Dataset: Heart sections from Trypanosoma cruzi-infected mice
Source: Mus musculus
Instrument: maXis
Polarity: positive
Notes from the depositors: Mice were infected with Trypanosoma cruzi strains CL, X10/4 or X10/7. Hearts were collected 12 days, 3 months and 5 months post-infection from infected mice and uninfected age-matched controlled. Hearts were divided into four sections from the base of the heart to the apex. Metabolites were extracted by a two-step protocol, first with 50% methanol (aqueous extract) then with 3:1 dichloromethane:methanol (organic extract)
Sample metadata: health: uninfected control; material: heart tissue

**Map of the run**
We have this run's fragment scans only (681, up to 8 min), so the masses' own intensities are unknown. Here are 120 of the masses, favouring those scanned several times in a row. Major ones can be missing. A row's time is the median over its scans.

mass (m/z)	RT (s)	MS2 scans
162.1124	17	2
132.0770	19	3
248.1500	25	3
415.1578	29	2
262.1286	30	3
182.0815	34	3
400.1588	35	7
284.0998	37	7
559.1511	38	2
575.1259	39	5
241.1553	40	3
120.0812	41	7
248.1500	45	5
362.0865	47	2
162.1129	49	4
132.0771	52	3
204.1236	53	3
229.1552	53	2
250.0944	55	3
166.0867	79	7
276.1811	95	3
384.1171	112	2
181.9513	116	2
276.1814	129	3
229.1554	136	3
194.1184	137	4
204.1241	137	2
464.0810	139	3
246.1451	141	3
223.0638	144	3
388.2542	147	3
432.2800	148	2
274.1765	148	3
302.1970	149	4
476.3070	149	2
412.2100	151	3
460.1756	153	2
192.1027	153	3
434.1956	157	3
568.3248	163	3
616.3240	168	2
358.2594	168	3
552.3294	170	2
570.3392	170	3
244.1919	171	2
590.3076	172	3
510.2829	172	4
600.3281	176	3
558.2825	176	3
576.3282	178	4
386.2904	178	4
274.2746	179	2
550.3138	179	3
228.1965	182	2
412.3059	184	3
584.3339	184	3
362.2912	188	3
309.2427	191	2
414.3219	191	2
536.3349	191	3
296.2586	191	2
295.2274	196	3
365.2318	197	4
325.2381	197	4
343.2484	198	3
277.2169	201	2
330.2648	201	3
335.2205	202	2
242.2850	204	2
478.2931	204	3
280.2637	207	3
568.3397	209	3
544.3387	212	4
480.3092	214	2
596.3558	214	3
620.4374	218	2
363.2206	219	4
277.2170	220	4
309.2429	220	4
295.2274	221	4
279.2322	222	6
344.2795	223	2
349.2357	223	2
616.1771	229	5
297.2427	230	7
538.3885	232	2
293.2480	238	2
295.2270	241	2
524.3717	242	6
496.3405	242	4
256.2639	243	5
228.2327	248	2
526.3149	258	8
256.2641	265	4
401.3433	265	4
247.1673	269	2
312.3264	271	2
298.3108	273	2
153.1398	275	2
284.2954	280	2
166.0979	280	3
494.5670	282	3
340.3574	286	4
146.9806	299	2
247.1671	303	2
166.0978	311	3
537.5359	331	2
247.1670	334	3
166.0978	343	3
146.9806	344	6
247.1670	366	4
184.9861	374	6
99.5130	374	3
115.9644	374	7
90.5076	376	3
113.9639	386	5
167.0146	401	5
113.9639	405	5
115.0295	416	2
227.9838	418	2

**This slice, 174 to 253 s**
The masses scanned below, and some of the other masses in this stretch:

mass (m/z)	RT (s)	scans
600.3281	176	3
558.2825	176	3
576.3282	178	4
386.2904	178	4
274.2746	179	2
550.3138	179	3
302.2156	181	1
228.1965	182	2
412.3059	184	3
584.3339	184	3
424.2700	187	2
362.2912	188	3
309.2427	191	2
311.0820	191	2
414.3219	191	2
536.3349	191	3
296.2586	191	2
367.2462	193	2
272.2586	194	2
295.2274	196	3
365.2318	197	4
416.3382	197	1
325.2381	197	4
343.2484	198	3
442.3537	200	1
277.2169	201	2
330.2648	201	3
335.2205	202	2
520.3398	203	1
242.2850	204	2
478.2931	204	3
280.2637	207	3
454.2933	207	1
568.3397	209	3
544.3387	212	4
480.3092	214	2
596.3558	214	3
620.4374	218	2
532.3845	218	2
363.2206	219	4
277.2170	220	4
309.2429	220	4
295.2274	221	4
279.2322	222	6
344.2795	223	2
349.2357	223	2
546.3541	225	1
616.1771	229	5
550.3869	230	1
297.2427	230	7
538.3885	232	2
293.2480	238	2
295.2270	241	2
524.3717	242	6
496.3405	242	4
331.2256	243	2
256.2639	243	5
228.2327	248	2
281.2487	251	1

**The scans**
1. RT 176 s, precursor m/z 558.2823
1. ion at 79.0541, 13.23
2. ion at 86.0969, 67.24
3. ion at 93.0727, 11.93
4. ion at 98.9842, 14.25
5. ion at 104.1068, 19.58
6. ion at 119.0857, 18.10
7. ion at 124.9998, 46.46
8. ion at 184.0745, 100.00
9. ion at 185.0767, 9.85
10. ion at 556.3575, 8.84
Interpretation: Fragments with one fitting formula: 119.0857 C9H11+, 104.1068 C5H14NO+, 86.0969 C5H12N+. Commonly read as 104.1068 (choline), though other structures fit.

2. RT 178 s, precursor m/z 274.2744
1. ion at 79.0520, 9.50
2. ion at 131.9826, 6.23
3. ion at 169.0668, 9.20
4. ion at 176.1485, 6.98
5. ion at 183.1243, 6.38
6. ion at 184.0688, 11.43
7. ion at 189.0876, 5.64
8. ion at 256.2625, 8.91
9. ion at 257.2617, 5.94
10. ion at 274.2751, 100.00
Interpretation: Best ion formula, uncertain: C16H36NO2+.

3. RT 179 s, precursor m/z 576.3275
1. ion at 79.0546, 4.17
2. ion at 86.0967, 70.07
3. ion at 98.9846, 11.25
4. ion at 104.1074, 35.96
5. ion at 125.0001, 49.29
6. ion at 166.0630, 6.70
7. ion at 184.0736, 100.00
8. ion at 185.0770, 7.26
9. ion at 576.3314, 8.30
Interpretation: Ion C28H51NO9P+, likely [M+H]+ of C28H50NO9P; structure open. Likely class: Glycerophospholipids.
Peak assignments: 79.0546 C6H7+; 86.0967 C5H12N+; 98.9846 H4O4P+; 104.1074 C5H14NO+; 125.0001 C2H6O4P+; 166.0630 C5H13NO3P+; 184.0736 C5H15NO4P+; 576.3314 C28H51NO9P+ (precursor)

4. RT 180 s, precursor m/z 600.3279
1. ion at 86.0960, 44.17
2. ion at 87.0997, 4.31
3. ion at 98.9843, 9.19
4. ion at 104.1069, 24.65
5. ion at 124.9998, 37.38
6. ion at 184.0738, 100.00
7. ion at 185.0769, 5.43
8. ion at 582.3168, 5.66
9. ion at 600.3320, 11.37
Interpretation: Ion C30H51NO9P+, likely [M+H]+ of C30H50NO9P; structure open. Likely class: Glycerophospholipids.
Peak assignments: 86.0960 C5H12N+; 98.9843 H4O4P+; 104.1069 C5H14NO+; 124.9998 C2H6O4P+; 184.0738 C5H15NO4P+; 582.3168 C30H49NO8P+; 600.3320 C30H51NO9P+ (precursor)

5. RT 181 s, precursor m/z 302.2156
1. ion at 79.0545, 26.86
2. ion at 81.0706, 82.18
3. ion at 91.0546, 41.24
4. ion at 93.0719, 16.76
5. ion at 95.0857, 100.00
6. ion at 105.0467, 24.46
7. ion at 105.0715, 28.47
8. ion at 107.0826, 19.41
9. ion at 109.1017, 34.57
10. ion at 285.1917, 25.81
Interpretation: Formula candidates: C16H32NO2S+, score 0.25. Fragments with one fitting formula: 109.1017 C8H13+, 95.0857 C7H11+, 91.0546 C7H7+, 81.0706 C6H9+, 79.0545 C6H7+. Commonly read as 91.0546 (benzyl or tropylium), though other structures fit.

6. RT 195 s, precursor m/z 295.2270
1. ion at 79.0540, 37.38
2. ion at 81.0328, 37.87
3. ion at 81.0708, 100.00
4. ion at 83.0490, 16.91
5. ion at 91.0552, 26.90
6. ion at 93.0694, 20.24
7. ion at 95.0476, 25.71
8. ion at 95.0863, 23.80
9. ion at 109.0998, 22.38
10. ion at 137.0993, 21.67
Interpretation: Composition C18H31O3+; not identified further.
Peak assignments: 79.0540 C6H7+; 81.0328 C5H5O+; 81.0708 C6H9+; 83.0490 C5H7O+; 91.0552 C7H7+; 93.0694 C7H9+; 95.0863 C7H11+

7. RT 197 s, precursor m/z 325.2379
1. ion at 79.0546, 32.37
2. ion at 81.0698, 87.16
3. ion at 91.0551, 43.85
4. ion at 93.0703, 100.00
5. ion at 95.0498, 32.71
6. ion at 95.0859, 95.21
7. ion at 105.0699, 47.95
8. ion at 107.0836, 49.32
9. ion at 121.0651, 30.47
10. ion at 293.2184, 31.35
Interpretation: Composition C19H33O4+; not identified further.
Peak assignments: 79.0546 C6H7+; 81.0698 C6H9+; 91.0551 C7H7+; 93.0703 C7H9+; 95.0498 C6H7O+; 95.0859 C7H11+; 105.0699 C8H9+; 121.0651 C8H9O+

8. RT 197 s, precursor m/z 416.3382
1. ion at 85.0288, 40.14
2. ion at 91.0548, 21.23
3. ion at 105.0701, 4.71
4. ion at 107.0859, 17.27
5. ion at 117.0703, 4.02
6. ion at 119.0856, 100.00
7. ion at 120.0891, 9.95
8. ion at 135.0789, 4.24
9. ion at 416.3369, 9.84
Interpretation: [M+H]+ of CAR 16:0;O, C23H45NO5 (rule-based lipid annotation).
Peak assignments: 85.0288 C4H5O2+; 91.0548 C7H7+; 105.0701 C8H9+; 107.0859 C8H11+; 117.0703 C9H9+; 119.0856 C9H11+; 416.3369 C23H46NO5+ (precursor)

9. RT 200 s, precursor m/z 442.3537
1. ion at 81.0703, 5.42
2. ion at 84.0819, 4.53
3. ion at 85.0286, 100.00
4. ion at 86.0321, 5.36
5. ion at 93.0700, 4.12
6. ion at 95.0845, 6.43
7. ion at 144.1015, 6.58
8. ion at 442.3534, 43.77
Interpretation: [M+H]+ of CAR 18:1;O, C25H47NO5 (rule-based lipid annotation).
Peak assignments: 81.0703 C6H9+; 84.0819 C5H10N+; 85.0286 C4H5O2+; 93.0700 C7H9+; 95.0845 C7H11+; 144.1015 C7H14NO2+; 442.3534 C25H48NO5+ (precursor)

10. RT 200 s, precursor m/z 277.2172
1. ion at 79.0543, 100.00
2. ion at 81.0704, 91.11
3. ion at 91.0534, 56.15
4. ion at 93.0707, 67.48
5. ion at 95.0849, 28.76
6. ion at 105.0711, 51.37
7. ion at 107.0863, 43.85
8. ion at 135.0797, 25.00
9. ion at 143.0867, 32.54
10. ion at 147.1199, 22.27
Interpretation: Composition C18H29O2+; not identified further.
Peak assignments: 79.0543 C6H7+; 81.0704 C6H9+; 91.0534 C7H7+; 93.0707 C7H9+; 95.0849 C7H11+; 105.0711 C8H9+; 107.0863 C8H11+; 135.0797 C9H11O+; 143.0867 C11H11+

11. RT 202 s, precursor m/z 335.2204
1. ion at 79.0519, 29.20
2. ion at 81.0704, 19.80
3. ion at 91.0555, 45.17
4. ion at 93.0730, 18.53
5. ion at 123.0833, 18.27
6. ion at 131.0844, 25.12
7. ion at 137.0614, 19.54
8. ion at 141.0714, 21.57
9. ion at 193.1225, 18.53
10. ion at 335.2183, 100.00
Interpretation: Ion C18H32NaO4+, likely [M+Na]+ of C18H32O4; structure open. This ion alone may not settle the call.
Peak assignments: 81.0704 C6H9+; 91.0555 C7H7+; 137.0614 C8H9O2+; 141.0714 C11H9+; 193.1225 C12H17O2+; 335.2183 C18H32NaO4+ (precursor)

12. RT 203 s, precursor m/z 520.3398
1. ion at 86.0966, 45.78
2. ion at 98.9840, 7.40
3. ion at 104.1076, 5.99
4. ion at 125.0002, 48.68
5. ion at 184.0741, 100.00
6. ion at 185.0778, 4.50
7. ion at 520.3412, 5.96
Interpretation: [M+H]+ of LPC 18:2, C26H50NO7P (rule-based lipid annotation).
Peak assignments: 86.0966 C5H12N+; 98.9840 H4O4P+; 104.1076 C5H14NO+; 125.0002 C2H6O4P+; 184.0741 C5H15NO4P+; 520.3412 C26H51NO7P+ (precursor)

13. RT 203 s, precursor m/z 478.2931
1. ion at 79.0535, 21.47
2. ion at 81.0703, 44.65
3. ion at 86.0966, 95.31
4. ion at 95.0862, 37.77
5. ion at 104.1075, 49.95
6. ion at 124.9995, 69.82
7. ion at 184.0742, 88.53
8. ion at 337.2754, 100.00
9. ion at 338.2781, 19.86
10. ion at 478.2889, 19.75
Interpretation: Composition C23H45NO7P+; not identified further. Likely class: Glycerophospholipids.
Peak assignments: 79.0535 C6H7+; 81.0703 C6H9+; 86.0966 C5H12N+; 95.0862 C7H11+; 104.1075 C5H14NO+; 124.9995 C2H6O4P+; 184.0742 C5H15NO4P+; 337.2754 C21H37O3+; 478.2889 C23H45NO7P+ (precursor)

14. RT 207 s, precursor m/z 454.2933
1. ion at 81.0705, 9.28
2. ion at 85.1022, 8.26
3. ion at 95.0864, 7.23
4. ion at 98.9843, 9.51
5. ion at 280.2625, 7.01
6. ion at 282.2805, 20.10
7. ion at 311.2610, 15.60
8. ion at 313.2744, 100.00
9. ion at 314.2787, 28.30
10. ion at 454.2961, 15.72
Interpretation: Level 3: LPE 16:0 | C21H44NO7P | [M+H]+.
Peak assignments: 81.0705 C6H9+; 85.1022 C6H13+; 95.0864 C7H11+; 98.9843 H4O4P+; 280.2625 C18H34NO+; 282.2805 C18H36NO+; 311.2610 C19H35O3+; 313.2744 C19H37O3+; 454.2961 C21H45NO7P+ (precursor)

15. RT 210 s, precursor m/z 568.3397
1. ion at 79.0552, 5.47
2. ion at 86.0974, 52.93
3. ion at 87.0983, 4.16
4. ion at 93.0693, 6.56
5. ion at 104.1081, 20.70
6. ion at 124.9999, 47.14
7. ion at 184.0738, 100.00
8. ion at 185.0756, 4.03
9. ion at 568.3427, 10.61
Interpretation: Fragments are those of a lysophosphatidylcholine. Mass fits LPC 22:6, C30H50NO7P, as [M+H]+.
Peak assignments: 79.0552 C6H7+; 86.0974 C5H12N+; 93.0693 C7H9+; 104.1081 C5H14NO+; 124.9999 C2H6O4P+; 184.0738 C5H15NO4P+; 568.3427 C30H51NO7P+ (precursor)

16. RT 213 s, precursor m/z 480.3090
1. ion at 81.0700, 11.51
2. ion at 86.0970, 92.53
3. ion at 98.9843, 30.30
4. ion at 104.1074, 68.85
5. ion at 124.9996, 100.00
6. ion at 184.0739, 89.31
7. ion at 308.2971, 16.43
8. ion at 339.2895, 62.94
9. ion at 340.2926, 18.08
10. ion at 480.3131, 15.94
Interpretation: Composition C23H47NO7P+; not identified further. Likely class: Glycerophospholipids.
Peak assignments: 81.0700 C6H9+; 86.0970 C5H12N+; 98.9843 H4O4P+; 104.1074 C5H14NO+; 124.9996 C2H6O4P+; 184.0739 C5H15NO4P+; 308.2971 C20H38NO+; 339.2895 C21H39O3+; 480.3131 C23H47NO7P+ (precursor)

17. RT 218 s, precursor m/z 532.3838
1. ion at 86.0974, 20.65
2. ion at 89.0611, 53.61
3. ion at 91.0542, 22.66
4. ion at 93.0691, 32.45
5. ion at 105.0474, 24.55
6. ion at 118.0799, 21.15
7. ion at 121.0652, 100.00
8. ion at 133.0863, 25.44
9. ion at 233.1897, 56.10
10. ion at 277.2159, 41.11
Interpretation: Composition C28H54NO8+; not identified further.
Peak assignments: 91.0542 C7H7+; 93.0691 C7H9+; 121.0652 C8H9O+; 233.1897 C16H25O+; 277.2159 C18H29O2+

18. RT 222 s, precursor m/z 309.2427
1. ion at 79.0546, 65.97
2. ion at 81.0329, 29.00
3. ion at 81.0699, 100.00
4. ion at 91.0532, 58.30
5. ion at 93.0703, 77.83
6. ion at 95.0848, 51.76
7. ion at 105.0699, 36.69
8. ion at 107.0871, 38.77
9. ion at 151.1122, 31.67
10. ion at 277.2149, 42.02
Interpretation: Composition C19H33O3+; not identified further. Likely class: Fatty Acyls.
Peak assignments: 79.0546 C6H7+; 81.0329 C5H5O+; 81.0699 C6H9+; 91.0532 C7H7+; 93.0703 C7H9+; 95.0848 C7H11+; 105.0699 C8H9+; 107.0871 C8H11+; 151.1122 C10H15O+; 277.2149 C18H29O2+

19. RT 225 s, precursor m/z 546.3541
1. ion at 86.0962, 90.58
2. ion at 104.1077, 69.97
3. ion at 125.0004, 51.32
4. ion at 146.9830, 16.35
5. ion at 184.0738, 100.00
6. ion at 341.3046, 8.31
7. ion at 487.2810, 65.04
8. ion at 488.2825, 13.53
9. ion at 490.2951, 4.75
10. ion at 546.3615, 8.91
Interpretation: Composition C26H54NNaO7P+; not identified further. Likely class: Glycerophospholipids.
Peak assignments: 86.0962 C5H12N+; 104.1077 C5H14NO+; 146.9830 C2H5NaO4P+; 341.3046 C21H41O3+; 487.2810 C23H45NaO7P+; 490.2951 C22H46NNaO7P+

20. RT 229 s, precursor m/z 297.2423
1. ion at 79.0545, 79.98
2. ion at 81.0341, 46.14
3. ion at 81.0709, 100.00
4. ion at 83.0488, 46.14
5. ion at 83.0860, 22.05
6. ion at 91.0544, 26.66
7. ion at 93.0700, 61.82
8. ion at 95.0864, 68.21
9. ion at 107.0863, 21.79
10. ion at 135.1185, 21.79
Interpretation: Composition C18H33O3+; not identified further.
Peak assignments: 79.0545 C6H7+; 81.0341 C5H5O+; 81.0709 C6H9+; 83.0488 C5H7O+; 83.0860 C6H11+; 91.0544 C7H7+; 93.0700 C7H9+; 95.0864 C7H11+; 107.0863 C8H11+; 135.1185 C10H15+

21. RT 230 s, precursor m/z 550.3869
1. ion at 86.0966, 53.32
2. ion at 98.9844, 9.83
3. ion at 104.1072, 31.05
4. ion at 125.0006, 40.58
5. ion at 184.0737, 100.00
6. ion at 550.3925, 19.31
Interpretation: LPC 20:1, C28H56NO7P, [M+H]+; lysophosphatidylcholine by its class-specific fragments.
Peak assignments: 86.0966 C5H12N+; 98.9844 H4O4P+; 104.1072 C5H14NO+; 125.0006 C2H6O4P+; 184.0737 C5H15NO4P+; 550.3925 C28H57NO7P+ (precursor)

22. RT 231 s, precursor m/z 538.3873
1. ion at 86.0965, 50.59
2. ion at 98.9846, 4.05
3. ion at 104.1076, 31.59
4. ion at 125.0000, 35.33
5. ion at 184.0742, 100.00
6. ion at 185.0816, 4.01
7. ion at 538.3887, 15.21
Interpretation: [M+H]+ of LPC 19:0, C27H56NO7P (rule-based lipid annotation).
Peak assignments: 86.0965 C5H12N+; 98.9846 H4O4P+; 104.1076 C5H14NO+; 125.0000 C2H6O4P+; 184.0742 C5H15NO4P+; 185.0816 C9H13O4+; 538.3887 C27H57NO7P+ (precursor)

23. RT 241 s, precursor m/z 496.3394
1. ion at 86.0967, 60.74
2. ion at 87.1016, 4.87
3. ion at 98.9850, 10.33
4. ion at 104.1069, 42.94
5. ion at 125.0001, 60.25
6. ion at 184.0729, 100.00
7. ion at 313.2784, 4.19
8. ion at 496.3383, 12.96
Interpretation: lysophosphatidylcholine; LPC 16:0; C24H50NO7P; [M+H]+.
Peak assignments: 86.0967 C5H12N+; 98.9850 H4O4P+; 104.1069 C5H14NO+; 125.0001 C2H6O4P+; 184.0729 C5H15NO4P+; 496.3383 C24H51NO7P+ (precursor)

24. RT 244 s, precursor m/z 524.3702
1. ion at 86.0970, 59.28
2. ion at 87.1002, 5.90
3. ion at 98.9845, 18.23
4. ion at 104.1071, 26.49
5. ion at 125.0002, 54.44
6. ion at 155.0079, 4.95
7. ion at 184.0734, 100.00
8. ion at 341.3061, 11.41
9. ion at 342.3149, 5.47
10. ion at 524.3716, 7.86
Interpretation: Level 3: LPC 18:0 | C26H54NO7P | [M+H]+. The spectrum gives chain length, not branching or attachment site.
Peak assignments: 86.0970 C5H12N+; 98.9845 H4O4P+; 104.1071 C5H14NO+; 125.0002 C2H6O4P+; 184.0734 C5H15NO4P+; 341.3061 C21H41O3+; 342.3149 C24H40N+; 524.3716 C26H55NO7P+ (precursor)

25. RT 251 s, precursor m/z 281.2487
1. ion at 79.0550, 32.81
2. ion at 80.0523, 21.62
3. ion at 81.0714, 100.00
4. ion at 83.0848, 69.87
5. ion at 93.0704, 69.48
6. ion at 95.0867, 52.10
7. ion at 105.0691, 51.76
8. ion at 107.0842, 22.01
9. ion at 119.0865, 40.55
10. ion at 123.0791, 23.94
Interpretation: Composition C18H33O2+; not identified further.
Peak assignments: 79.0550 C6H7+; 81.0714 C6H9+; 83.0848 C6H11+; 93.0704 C7H9+; 95.0867 C7H11+; 105.0691 C8H9+; 119.0865 C9H11+

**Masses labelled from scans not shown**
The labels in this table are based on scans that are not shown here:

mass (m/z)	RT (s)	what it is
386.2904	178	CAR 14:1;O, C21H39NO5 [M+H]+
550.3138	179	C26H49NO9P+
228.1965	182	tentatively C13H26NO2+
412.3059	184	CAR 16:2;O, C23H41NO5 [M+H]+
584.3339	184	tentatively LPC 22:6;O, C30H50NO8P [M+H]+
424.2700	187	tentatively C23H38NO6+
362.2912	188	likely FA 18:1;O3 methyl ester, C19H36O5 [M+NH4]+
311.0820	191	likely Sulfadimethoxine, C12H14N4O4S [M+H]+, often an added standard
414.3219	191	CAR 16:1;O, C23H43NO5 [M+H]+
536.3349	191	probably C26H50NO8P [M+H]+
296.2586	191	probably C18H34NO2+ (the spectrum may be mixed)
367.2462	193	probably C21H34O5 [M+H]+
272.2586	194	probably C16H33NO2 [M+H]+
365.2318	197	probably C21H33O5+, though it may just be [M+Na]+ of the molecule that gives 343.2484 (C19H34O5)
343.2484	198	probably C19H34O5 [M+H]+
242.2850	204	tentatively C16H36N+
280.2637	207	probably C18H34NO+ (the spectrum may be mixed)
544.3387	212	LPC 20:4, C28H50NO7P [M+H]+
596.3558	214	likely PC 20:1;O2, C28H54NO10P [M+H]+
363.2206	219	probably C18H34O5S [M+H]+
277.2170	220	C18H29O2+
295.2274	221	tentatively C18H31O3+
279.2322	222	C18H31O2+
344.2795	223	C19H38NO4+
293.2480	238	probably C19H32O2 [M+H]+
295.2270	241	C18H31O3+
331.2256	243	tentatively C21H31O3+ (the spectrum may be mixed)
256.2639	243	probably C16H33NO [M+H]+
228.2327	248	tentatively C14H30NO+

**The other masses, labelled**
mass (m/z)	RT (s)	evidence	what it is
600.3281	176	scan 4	probably C30H50NO9P [M+H]+
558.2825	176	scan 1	unassigned
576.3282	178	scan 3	probably C28H50NO9P [M+H]+
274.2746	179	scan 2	tentatively C16H36NO2+
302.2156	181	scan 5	unassigned
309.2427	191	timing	probably [M+H-2H2O]+ of the molecule that gives 362.2912 (likely FA 18:1;O3 methyl ester)
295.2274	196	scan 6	C18H31O3+
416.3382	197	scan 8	CAR 16:0;O, C23H45NO5 [M+H]+
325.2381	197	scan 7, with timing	probably [M+H-H2O]+ of the molecule that gives 343.2484 (C19H34O5)
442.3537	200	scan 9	CAR 18:1;O, C25H47NO5 [M+H]+
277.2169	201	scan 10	C18H29O2+
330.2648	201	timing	probably [M+NH4]+ of the molecule that gives 335.2205 (C18H32O4)
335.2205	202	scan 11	probably C18H32O4 [M+Na]+
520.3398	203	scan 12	LPC 18:2, C26H50NO7P [M+H]+
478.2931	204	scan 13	C23H45NO7P+
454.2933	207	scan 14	LPE 16:0, C21H44NO7P [M+H]+
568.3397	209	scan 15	LPC 22:6, C30H50NO7P [M+H]+
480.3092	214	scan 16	C23H47NO7P+
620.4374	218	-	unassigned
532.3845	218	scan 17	C28H54NO8+
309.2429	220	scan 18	C19H33O3+
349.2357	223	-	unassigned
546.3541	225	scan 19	C26H54NNaO7P+
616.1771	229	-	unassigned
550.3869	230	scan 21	LPC 20:1, C28H56NO7P [M+H]+
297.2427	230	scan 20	C18H33O3+
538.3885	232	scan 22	LPC 19:0, C27H56NO7P [M+H]+
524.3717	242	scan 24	LPC 18:0, C26H54NO7P [M+H]+
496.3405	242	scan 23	LPC 16:0, C24H50NO7P [M+H]+
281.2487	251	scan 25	C18H33O2+

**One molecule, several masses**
- At 188 s, 2 masses probably come from one molecule, likely FA 18:1;O3 methyl ester (C19H36O5): 362.2912 [M+NH4]+ and 309.2427 [M+H-2H2O]+.
- At 198 s, 2 masses probably come from one molecule, C19H34O5: 343.2484 [M+H]+ and 325.2381 [M+H-H2O]+.
- At 202 s, 2 masses probably come from one molecule, C18H32O4: 335.2205 [M+Na]+ and 330.2648 [M+NH4]+.